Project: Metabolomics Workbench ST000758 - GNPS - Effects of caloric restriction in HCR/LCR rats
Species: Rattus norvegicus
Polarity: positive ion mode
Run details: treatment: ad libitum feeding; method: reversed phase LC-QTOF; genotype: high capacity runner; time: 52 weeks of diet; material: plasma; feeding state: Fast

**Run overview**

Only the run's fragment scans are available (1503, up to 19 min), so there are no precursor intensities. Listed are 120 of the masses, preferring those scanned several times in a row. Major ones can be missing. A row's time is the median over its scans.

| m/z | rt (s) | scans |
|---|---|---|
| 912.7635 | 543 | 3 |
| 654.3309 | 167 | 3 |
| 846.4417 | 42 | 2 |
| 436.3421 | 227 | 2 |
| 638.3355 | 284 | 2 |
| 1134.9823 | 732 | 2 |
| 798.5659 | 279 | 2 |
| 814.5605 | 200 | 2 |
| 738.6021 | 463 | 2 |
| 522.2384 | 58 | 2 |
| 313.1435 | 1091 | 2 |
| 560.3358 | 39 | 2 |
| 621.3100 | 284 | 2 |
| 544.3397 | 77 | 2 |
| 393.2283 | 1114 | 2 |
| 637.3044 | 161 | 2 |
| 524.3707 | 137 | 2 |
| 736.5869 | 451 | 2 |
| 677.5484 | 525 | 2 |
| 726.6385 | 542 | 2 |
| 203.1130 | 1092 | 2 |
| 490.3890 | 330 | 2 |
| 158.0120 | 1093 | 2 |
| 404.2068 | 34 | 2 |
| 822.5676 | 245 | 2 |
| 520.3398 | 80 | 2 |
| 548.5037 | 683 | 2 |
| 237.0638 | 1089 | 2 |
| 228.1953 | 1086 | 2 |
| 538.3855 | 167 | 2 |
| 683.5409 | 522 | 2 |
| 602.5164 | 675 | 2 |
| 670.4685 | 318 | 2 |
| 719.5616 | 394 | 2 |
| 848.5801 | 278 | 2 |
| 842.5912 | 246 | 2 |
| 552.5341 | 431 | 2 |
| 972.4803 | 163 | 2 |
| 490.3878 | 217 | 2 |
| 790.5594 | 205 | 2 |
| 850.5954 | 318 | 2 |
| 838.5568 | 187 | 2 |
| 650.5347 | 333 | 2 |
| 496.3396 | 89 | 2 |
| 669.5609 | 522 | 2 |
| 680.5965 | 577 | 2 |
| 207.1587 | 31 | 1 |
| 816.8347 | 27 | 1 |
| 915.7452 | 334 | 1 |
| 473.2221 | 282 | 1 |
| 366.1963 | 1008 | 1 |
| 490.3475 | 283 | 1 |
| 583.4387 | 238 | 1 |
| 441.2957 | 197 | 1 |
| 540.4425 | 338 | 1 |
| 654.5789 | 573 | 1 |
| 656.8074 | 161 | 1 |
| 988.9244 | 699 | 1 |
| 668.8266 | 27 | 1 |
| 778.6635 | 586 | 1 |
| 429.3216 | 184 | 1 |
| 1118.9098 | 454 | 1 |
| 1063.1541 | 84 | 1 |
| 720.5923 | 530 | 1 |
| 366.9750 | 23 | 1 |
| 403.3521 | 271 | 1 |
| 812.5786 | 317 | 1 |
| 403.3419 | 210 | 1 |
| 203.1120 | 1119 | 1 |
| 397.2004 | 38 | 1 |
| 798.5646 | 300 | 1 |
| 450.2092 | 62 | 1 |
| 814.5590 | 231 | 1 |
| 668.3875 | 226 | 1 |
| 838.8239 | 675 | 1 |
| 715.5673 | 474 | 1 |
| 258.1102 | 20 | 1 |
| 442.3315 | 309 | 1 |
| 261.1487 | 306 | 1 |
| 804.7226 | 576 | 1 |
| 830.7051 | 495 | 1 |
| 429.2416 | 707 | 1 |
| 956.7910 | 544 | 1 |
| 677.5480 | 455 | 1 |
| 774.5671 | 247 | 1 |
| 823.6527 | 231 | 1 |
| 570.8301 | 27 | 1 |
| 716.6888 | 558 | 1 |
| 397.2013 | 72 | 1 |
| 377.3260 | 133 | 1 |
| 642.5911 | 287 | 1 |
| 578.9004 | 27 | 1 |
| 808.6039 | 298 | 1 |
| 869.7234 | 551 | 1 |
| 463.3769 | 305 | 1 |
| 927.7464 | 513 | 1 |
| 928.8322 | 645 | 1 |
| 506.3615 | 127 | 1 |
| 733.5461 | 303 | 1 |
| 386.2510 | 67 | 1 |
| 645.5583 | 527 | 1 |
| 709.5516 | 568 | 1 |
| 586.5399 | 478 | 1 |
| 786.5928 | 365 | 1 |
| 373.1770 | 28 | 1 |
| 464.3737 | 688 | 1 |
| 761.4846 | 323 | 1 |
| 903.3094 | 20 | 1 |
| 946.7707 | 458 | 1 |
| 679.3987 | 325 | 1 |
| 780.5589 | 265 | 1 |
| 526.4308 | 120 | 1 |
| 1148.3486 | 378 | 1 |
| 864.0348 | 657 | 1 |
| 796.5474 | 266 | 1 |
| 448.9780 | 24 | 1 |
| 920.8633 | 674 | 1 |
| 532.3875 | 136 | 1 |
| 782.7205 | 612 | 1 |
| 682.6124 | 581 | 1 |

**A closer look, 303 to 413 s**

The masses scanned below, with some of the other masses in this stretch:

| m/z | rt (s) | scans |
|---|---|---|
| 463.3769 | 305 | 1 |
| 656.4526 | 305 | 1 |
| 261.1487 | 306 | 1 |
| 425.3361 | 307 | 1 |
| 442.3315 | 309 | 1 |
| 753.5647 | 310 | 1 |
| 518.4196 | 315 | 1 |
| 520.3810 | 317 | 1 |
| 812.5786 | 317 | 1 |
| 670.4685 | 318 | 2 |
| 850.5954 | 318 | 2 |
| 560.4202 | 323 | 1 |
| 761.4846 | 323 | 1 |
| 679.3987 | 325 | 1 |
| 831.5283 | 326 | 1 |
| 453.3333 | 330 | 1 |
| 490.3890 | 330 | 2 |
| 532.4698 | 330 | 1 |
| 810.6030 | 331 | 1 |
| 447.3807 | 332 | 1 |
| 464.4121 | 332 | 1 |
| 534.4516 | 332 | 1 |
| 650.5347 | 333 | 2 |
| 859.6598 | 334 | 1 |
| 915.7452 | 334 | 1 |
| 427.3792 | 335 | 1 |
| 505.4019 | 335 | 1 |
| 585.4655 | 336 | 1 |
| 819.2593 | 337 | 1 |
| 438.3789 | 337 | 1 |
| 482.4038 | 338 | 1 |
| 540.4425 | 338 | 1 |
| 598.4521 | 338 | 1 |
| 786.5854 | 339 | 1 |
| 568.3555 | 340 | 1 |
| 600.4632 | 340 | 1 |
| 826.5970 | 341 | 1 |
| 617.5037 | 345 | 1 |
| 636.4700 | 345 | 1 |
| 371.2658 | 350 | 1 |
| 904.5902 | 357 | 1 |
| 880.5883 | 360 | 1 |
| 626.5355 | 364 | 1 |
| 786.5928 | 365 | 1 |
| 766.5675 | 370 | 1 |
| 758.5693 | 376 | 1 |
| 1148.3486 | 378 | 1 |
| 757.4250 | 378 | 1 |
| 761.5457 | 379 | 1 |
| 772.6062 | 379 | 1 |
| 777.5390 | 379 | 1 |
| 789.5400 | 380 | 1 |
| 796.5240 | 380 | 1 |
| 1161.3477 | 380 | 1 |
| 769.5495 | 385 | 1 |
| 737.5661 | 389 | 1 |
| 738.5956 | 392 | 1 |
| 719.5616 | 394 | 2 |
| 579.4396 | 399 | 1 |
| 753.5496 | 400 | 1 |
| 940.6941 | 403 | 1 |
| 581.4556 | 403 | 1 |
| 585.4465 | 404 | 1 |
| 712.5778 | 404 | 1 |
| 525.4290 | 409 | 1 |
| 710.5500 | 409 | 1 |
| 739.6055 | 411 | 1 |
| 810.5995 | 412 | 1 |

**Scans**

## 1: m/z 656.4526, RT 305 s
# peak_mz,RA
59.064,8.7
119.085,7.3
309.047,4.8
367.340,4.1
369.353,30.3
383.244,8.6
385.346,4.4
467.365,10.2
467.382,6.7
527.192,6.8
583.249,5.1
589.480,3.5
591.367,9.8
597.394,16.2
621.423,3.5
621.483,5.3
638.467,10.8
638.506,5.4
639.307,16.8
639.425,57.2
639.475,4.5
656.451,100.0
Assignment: Precursor loses NH3 to 639.425. Formula: undetermined. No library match.

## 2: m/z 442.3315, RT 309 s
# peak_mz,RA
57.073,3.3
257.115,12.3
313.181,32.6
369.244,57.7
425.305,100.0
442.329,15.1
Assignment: Ion formula C28H44NO3+; adduct and structure open.
Assigned peaks: m/z 313.181 C20H25O3+; m/z 369.244 C24H33O3+ (C4H11N lost); m/z 425.305 C28H41O3+ (NH3 lost); m/z 442.329 C28H44NO3+ (precursor)

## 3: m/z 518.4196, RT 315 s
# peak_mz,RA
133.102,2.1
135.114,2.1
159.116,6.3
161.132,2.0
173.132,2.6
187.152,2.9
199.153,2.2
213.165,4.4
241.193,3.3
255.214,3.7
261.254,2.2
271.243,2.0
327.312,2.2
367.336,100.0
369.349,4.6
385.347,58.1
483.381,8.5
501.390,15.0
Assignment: Ion C32H56NO4+, likely [M+NH4]+ of C32H52O4; structure open.
Assigned peaks: m/z 159.116 C12H15+; m/z 213.165 C16H21+; m/z 367.336 C27H43+; m/z 385.347 C27H45O+; m/z 483.381 C32H51O3+ (H2O + NH3 lost)

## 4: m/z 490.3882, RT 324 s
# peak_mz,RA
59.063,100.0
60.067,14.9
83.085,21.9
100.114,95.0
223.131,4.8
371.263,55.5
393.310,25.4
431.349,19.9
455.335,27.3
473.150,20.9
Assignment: Ion formula C30H52NO4+; adduct and structure open. This scan alone may not settle the call.

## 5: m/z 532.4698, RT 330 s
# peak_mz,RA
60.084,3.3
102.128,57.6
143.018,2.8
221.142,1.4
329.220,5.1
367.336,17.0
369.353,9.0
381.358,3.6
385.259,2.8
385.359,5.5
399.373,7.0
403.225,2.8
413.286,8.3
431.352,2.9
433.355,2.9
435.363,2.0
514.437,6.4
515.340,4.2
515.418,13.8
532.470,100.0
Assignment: Tentative composition C34H62NO3+.
Assigned peaks: m/z 102.128 C6H16N+; m/z 369.353 C27H45+; m/z 431.352 C28H47O3+; m/z 514.437 C34H58O3+•; m/z 532.470 C34H62NO3+ (precursor)

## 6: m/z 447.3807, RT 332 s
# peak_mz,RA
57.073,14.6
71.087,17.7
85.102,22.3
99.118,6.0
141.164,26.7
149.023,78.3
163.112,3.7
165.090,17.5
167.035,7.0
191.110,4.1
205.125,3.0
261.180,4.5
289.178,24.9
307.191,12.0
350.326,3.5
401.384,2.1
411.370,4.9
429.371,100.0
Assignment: Tentative composition C29H51O3+. This ion alone may not settle the call.

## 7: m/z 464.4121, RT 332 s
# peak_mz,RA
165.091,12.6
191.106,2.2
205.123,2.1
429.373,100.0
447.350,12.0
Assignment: Ion C29H54NO3+, likely [M+NH4]+ of C29H50O3; structure open.
Assigned peaks: m/z 165.091 C10H13O2+; m/z 429.373 C29H49O2+ (H2O + NH3 lost)

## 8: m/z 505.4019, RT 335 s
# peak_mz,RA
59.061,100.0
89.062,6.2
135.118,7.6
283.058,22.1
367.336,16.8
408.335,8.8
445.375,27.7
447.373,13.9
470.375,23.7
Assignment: Fragments with one fitting formula: 135.118 C10H15+, 59.061 C2H7N2+. Formula: undetermined. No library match.

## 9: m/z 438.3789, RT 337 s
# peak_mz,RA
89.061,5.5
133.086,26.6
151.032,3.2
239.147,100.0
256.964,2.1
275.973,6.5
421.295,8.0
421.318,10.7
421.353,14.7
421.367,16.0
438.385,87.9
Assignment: Precursor loses NH3 to 421.353. Fragments with one fitting formula: 89.061 C4H9O2+. Formula: undetermined. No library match.

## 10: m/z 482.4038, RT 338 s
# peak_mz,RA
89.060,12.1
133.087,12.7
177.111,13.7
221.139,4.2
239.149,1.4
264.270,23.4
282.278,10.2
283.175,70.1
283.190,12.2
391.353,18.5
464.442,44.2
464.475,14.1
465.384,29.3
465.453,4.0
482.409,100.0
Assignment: Ion formula C25H56NO7+; adduct and structure open. This scan alone may not settle the call.

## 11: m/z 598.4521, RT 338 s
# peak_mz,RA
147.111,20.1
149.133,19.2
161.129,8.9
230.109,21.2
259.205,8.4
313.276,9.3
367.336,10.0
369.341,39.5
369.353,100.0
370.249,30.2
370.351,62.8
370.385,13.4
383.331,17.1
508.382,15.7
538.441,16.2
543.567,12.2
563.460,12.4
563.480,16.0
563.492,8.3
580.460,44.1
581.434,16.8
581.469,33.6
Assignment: Fragments with one fitting formula: 149.133 C11H17+. Formula: undetermined. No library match.

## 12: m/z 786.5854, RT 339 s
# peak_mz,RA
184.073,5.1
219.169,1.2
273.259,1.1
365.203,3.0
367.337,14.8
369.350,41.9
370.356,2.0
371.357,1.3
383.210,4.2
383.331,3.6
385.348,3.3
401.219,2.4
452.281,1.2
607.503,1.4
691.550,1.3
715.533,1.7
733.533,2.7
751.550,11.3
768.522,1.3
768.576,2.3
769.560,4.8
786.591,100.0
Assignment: Precursor loses NH3 to 769.560, H2O + NH3 to 751.550. Formula: undetermined. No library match.

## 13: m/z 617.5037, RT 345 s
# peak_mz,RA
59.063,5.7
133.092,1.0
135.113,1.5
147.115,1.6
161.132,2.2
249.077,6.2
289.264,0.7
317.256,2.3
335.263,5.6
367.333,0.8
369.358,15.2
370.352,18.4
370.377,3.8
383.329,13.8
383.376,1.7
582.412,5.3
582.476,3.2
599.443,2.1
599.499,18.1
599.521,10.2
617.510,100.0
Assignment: Fragments with one fitting formula: 161.132 C12H17+, 135.113 C5H15N2O2+. Formula: undetermined. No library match.

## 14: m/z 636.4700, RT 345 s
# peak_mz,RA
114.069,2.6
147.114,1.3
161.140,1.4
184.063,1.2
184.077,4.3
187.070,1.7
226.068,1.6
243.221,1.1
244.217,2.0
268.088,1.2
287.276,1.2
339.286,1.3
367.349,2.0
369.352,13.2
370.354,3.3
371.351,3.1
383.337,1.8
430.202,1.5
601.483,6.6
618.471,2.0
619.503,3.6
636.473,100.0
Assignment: Fragments with one fitting formula: 161.140 C6H17N4O+. Formula: undetermined. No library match.

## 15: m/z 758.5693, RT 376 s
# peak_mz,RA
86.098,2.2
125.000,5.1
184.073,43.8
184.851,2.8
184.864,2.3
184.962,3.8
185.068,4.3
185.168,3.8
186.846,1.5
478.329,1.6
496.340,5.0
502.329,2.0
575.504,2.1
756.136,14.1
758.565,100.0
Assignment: phosphatidylcholine; PC 34:2; C42H80NO8P; [M+H]+.
Assigned peaks: m/z 125.000 C2H6O4P+; m/z 184.073 C5H15NO4P+; m/z 496.340 C24H51NO7P+; m/z 502.329 C26H49NO6P+; m/z 575.504 C37H67O4+; m/z 758.565 C42H81NO8P+ (precursor)

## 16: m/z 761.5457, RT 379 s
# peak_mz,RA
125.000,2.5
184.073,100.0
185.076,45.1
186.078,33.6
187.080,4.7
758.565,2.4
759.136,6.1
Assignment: Tentative composition C40H78N2O9P+.
Assigned peaks: m/z 184.073 C5H15NO4P+; m/z 186.078 C8H12NO4+

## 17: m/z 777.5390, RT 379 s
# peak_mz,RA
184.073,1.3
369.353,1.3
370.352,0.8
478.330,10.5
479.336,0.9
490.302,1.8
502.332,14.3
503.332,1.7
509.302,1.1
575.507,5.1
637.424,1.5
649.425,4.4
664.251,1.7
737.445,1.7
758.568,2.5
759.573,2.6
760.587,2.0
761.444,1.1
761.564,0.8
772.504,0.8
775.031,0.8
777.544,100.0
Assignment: Tentative composition C43H79NaO8P+. This ion alone may not settle the call.

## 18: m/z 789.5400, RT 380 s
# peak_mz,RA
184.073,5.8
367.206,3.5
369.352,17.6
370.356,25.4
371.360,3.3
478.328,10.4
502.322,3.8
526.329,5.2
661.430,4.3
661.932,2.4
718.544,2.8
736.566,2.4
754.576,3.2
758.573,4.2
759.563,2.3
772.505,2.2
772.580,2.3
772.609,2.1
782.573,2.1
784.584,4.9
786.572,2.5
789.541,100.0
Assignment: Tentatively the lipid PS 35:3 (C41H74NO10P, [M+NH4]+).
Assigned peaks: m/z 184.073 C5H15NO4P+; m/z 369.352 C27H45+; m/z 478.328 C24H49NO6P+; m/z 526.329 C28H49NO6P+; m/z 661.430 C34H64NO9P+•; m/z 789.541 C41H78N2O10P+ (precursor)

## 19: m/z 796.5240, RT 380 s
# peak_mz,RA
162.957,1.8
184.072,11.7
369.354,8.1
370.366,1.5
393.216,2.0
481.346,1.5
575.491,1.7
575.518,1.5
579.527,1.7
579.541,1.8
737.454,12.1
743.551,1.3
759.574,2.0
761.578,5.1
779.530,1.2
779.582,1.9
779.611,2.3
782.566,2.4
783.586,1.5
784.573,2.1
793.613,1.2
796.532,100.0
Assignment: Elutes with scan 15, and together they fit one molecule, C42H80NO8P, as [M+H]+ there and [M+K]+ here. Likely the lipid PC 34:2 (C42H80NO8P, [M+K]+). This ion alone may not settle the call.
Assigned peaks: m/z 162.957 C2H5KO4P+; m/z 369.354 C27H45+; m/z 393.216 C17H39KO5P+; m/z 737.454 C39H71KO8P+ (C3H9N lost); m/z 743.551 C41H78NO8P+•; m/z 796.532 C42H80KNO8P+ (precursor)

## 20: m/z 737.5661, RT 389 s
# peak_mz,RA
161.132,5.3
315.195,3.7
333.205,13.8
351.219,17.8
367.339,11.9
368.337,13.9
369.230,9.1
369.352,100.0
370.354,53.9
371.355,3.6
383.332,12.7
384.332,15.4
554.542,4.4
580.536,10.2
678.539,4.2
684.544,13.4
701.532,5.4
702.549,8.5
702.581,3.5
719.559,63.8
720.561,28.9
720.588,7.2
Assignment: Ion C47H77O6+, likely [M+H]+ of C47H76O6; structure open.
Ranked candidates for C47H76O6 [M+H]+: CCCCCC(O)C=CC1C(=O)CC(O)C1CC(=O)CCCCC(=O)OC1CCC2(C)C(=CCC3C2CCC2(C)C(C(C)CCCC(C)C)CCC32)C1 (in silico), p=0.11; CCCCCC=CC=CC1CC(C(CC=CCCCC(=O)OC2CCC3(C)C(=CCC4C3CCC3(C)C(C(C)CCCC(C)C)CCC43)C2)OO)OO1, p=0.08; CCCCCC=CCC(C=CC1C2CC(OO2)C1CCCC(=O)OC1CCC2(C)C(=CCC3C2CCC2(C)C(C(C)CCCC(C)C)CCC32)C1)OO, p=0.07; something else, p=0.74
Assigned peaks: m/z 333.205 C20H29O4+; m/z 351.219 C20H31O5+; m/z 367.339 C27H43+; m/z 369.230 C20H33O6+; m/z 369.352 C27H45+; m/z 383.332 C27H43O+; m/z 719.559 C47H75O5+ (H2O lost)

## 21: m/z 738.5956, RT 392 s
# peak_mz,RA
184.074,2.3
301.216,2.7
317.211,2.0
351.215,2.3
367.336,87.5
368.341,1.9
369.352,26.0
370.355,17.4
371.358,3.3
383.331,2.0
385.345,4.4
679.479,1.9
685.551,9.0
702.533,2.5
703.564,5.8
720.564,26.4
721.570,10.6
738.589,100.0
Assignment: Formula candidates: C42H80N3O7+ 0.26. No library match.

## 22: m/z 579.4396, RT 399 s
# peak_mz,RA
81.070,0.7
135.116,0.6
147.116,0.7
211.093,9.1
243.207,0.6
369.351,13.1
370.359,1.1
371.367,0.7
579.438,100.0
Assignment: Tentative composition C36H60NaO4+.
Assigned peaks: m/z 81.070 C6H9+; m/z 135.116 C10H15+; m/z 579.438 C36H60NaO4+ (precursor)

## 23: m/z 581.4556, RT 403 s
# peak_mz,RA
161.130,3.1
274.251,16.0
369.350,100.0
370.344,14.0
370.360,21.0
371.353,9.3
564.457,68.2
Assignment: Tentative composition C38H61O4+. This ion alone may not settle the call.
Assigned peaks: m/z 369.350 C27H45+; m/z 370.360 C27H46+•; m/z 564.457 C38H60O3+•

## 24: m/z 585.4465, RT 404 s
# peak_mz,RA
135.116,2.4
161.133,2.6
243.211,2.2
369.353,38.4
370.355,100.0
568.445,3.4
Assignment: Tentative composition C35H62NaO5+. This ion alone may not settle the call.

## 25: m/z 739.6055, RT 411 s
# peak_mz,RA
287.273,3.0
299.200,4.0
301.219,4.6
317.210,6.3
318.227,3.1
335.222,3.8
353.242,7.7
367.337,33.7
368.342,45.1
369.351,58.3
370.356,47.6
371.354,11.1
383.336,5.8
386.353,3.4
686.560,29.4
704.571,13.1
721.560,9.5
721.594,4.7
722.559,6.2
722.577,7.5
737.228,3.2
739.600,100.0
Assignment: Tentatively CCCCCC(O)C=CC1C(O)CC(=O)C1CC=CCCCC(=O)OC1CCC2(C)C(=CCC3C2CCC2(C)C(C(C)CCCC(C)C)CCC32)C1 or a related isomer (C47H76O5, [M+NH4]+). What was isolated is the M+1 isotope of that ion.

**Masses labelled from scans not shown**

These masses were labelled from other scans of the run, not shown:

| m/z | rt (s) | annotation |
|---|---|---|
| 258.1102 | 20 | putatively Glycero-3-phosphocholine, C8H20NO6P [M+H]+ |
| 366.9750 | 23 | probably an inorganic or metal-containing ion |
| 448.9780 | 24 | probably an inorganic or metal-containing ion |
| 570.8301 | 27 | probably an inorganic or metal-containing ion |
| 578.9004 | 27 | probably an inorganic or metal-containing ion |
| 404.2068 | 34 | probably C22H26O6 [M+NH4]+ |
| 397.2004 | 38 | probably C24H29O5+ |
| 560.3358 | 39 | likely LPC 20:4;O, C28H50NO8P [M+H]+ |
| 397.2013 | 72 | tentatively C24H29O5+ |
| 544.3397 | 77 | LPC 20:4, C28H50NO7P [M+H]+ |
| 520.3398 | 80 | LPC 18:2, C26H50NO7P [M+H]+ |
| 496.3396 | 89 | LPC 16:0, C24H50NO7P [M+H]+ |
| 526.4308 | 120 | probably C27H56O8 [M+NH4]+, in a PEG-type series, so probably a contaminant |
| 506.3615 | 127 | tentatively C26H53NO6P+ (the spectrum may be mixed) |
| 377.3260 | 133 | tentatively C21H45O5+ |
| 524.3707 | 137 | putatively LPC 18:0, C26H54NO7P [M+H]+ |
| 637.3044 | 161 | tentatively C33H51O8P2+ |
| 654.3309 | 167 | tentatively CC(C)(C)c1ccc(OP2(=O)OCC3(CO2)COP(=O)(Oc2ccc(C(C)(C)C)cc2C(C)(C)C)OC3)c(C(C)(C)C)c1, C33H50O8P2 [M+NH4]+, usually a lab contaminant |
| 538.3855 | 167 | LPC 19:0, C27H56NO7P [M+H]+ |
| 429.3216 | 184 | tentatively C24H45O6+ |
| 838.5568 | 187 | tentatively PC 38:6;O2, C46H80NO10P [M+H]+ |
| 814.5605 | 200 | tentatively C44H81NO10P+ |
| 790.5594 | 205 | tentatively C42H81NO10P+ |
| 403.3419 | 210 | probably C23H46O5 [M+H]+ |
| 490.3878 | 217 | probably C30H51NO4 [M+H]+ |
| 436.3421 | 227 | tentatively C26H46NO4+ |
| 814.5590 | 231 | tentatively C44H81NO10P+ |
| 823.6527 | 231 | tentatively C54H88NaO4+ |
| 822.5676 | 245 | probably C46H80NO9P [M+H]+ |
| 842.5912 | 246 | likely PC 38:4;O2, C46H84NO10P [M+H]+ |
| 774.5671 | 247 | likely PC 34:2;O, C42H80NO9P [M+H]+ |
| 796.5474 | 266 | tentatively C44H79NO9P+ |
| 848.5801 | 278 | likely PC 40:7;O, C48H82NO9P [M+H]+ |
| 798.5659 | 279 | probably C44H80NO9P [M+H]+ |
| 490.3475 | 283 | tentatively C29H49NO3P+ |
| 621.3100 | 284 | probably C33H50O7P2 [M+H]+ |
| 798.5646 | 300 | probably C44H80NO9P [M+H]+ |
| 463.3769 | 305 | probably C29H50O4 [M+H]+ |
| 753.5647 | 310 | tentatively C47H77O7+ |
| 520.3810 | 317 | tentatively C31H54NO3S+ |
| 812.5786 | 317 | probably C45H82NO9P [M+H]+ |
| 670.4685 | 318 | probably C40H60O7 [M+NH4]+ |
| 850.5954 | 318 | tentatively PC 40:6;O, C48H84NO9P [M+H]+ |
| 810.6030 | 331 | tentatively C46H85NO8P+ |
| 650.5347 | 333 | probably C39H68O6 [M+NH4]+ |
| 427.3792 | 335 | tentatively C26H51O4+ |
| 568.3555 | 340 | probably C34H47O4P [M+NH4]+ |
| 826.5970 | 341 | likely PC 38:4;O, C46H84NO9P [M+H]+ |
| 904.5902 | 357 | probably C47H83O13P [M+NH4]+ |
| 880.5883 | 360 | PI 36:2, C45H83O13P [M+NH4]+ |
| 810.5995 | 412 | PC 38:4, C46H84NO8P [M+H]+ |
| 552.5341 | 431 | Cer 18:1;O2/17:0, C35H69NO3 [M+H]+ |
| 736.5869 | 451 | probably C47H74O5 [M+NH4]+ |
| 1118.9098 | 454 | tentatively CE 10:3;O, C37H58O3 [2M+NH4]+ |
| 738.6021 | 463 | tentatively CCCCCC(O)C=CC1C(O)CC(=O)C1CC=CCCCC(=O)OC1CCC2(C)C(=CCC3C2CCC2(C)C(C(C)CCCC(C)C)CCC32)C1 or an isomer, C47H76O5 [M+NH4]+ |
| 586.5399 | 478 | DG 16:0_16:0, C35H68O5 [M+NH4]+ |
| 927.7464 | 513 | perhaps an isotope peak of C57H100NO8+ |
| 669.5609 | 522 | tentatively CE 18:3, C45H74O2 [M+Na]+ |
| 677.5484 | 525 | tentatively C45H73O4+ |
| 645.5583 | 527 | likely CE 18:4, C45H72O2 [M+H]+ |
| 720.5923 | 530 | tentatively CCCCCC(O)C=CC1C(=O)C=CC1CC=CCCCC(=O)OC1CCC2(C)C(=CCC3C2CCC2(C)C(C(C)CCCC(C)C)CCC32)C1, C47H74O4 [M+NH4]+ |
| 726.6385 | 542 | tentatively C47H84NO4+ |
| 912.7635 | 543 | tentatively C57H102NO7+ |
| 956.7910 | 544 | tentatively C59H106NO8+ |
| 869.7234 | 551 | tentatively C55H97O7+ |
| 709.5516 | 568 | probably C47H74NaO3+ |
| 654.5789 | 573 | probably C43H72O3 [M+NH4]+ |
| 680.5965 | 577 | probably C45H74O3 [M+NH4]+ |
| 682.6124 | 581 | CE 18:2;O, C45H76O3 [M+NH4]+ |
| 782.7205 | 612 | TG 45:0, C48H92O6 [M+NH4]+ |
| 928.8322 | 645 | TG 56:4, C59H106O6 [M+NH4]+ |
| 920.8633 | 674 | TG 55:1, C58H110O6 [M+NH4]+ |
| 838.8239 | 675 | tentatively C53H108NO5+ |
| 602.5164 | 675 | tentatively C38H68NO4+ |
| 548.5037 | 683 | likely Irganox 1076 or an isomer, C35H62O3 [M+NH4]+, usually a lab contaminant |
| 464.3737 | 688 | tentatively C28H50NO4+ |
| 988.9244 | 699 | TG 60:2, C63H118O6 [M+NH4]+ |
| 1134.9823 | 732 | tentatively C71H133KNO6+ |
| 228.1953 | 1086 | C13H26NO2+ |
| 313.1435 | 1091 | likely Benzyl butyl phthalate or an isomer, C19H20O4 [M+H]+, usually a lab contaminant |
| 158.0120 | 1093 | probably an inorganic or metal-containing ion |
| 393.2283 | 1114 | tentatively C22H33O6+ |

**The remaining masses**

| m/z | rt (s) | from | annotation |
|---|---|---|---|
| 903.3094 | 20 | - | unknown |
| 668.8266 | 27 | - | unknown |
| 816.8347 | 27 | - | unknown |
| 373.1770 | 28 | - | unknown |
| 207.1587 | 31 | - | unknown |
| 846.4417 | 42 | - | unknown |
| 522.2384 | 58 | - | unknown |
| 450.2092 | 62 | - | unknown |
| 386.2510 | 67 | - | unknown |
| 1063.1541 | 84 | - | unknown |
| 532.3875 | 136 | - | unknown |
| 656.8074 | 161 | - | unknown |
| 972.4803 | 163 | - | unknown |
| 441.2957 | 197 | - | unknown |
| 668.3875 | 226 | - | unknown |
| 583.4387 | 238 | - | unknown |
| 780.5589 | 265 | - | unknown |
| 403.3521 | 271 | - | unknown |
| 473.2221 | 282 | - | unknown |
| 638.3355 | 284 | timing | probably [M+NH4]+ of the molecule that gives 621.3100 (C33H50O7P2) |
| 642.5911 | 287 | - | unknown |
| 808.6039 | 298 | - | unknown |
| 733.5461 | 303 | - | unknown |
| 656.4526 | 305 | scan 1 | unknown |
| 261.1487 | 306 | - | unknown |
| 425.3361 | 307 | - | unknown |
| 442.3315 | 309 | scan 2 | C28H44NO3+ |
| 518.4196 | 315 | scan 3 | probably C32H52O4 [M+NH4]+ |
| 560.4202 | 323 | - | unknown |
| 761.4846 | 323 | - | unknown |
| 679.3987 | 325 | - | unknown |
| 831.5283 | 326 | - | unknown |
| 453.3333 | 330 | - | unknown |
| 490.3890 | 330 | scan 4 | probably C30H52NO4+ |
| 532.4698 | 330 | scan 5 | tentatively C34H62NO3+ |
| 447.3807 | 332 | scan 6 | tentatively C29H51O3+ |
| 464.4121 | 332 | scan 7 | probably C29H50O3 [M+NH4]+ |
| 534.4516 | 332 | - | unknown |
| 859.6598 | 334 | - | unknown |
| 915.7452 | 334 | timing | probably [2M+Na]+ of the molecule that gives 464.4121 (C29H50O3) |
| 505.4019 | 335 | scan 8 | unknown |
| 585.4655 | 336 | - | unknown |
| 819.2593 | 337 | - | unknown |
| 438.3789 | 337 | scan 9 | unknown |
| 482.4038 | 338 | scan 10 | probably C25H56NO7+ |
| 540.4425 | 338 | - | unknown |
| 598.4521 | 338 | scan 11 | unknown |
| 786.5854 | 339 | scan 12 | unknown |
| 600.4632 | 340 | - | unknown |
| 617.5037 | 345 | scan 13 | unknown |
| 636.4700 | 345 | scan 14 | unknown |
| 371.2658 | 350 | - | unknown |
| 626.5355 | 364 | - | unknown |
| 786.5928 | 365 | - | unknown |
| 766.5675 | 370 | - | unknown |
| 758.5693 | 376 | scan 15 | PC 34:2, C42H80NO8P [M+H]+ |
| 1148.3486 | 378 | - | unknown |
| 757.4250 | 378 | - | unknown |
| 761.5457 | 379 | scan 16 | tentatively C40H78N2O9P+ |
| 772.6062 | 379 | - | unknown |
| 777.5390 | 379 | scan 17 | tentatively C43H79NaO8P+ |
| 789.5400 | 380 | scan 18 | tentatively PS 35:3, C41H74NO10P [M+NH4]+ |
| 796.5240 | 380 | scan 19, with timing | probably [M+K]+ of the molecule that gives 758.5693 (PC 34:2) |
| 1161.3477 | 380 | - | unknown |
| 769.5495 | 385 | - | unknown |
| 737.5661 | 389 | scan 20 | probably C47H76O6 [M+H]+ |
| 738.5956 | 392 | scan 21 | unknown |
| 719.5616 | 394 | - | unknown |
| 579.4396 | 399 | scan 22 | tentatively C36H60NaO4+ |
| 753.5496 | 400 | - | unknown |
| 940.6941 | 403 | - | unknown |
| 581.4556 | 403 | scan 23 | tentatively C38H61O4+ |
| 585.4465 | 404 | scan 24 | tentatively C35H62NaO5+ |
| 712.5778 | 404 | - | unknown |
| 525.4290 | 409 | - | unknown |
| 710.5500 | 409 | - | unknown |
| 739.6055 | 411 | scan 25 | perhaps an isotope peak of C47H80NO5+ |
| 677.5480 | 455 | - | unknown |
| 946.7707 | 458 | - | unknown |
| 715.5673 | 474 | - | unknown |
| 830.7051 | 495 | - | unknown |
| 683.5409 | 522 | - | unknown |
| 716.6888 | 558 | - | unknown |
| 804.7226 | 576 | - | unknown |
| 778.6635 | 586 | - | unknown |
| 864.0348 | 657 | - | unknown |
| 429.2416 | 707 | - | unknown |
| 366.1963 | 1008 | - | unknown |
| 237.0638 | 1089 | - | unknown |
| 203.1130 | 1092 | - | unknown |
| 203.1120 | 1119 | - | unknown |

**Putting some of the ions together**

- At 284 s, 2 masses probably come from one molecule, C33H50O7P2: 621.3100 [M+H]+ and 638.3355 [M+NH4]+.
- At 332 s, 2 masses probably come from one molecule, C29H50O3: 464.4121 [M+NH4]+ and 915.7452 [2M+Na]+.
- At 376 s, 2 masses probably come from one molecule, PC 34:2 (C42H80NO8P): 758.5693 [M+H]+ and 796.5240 [M+K]+.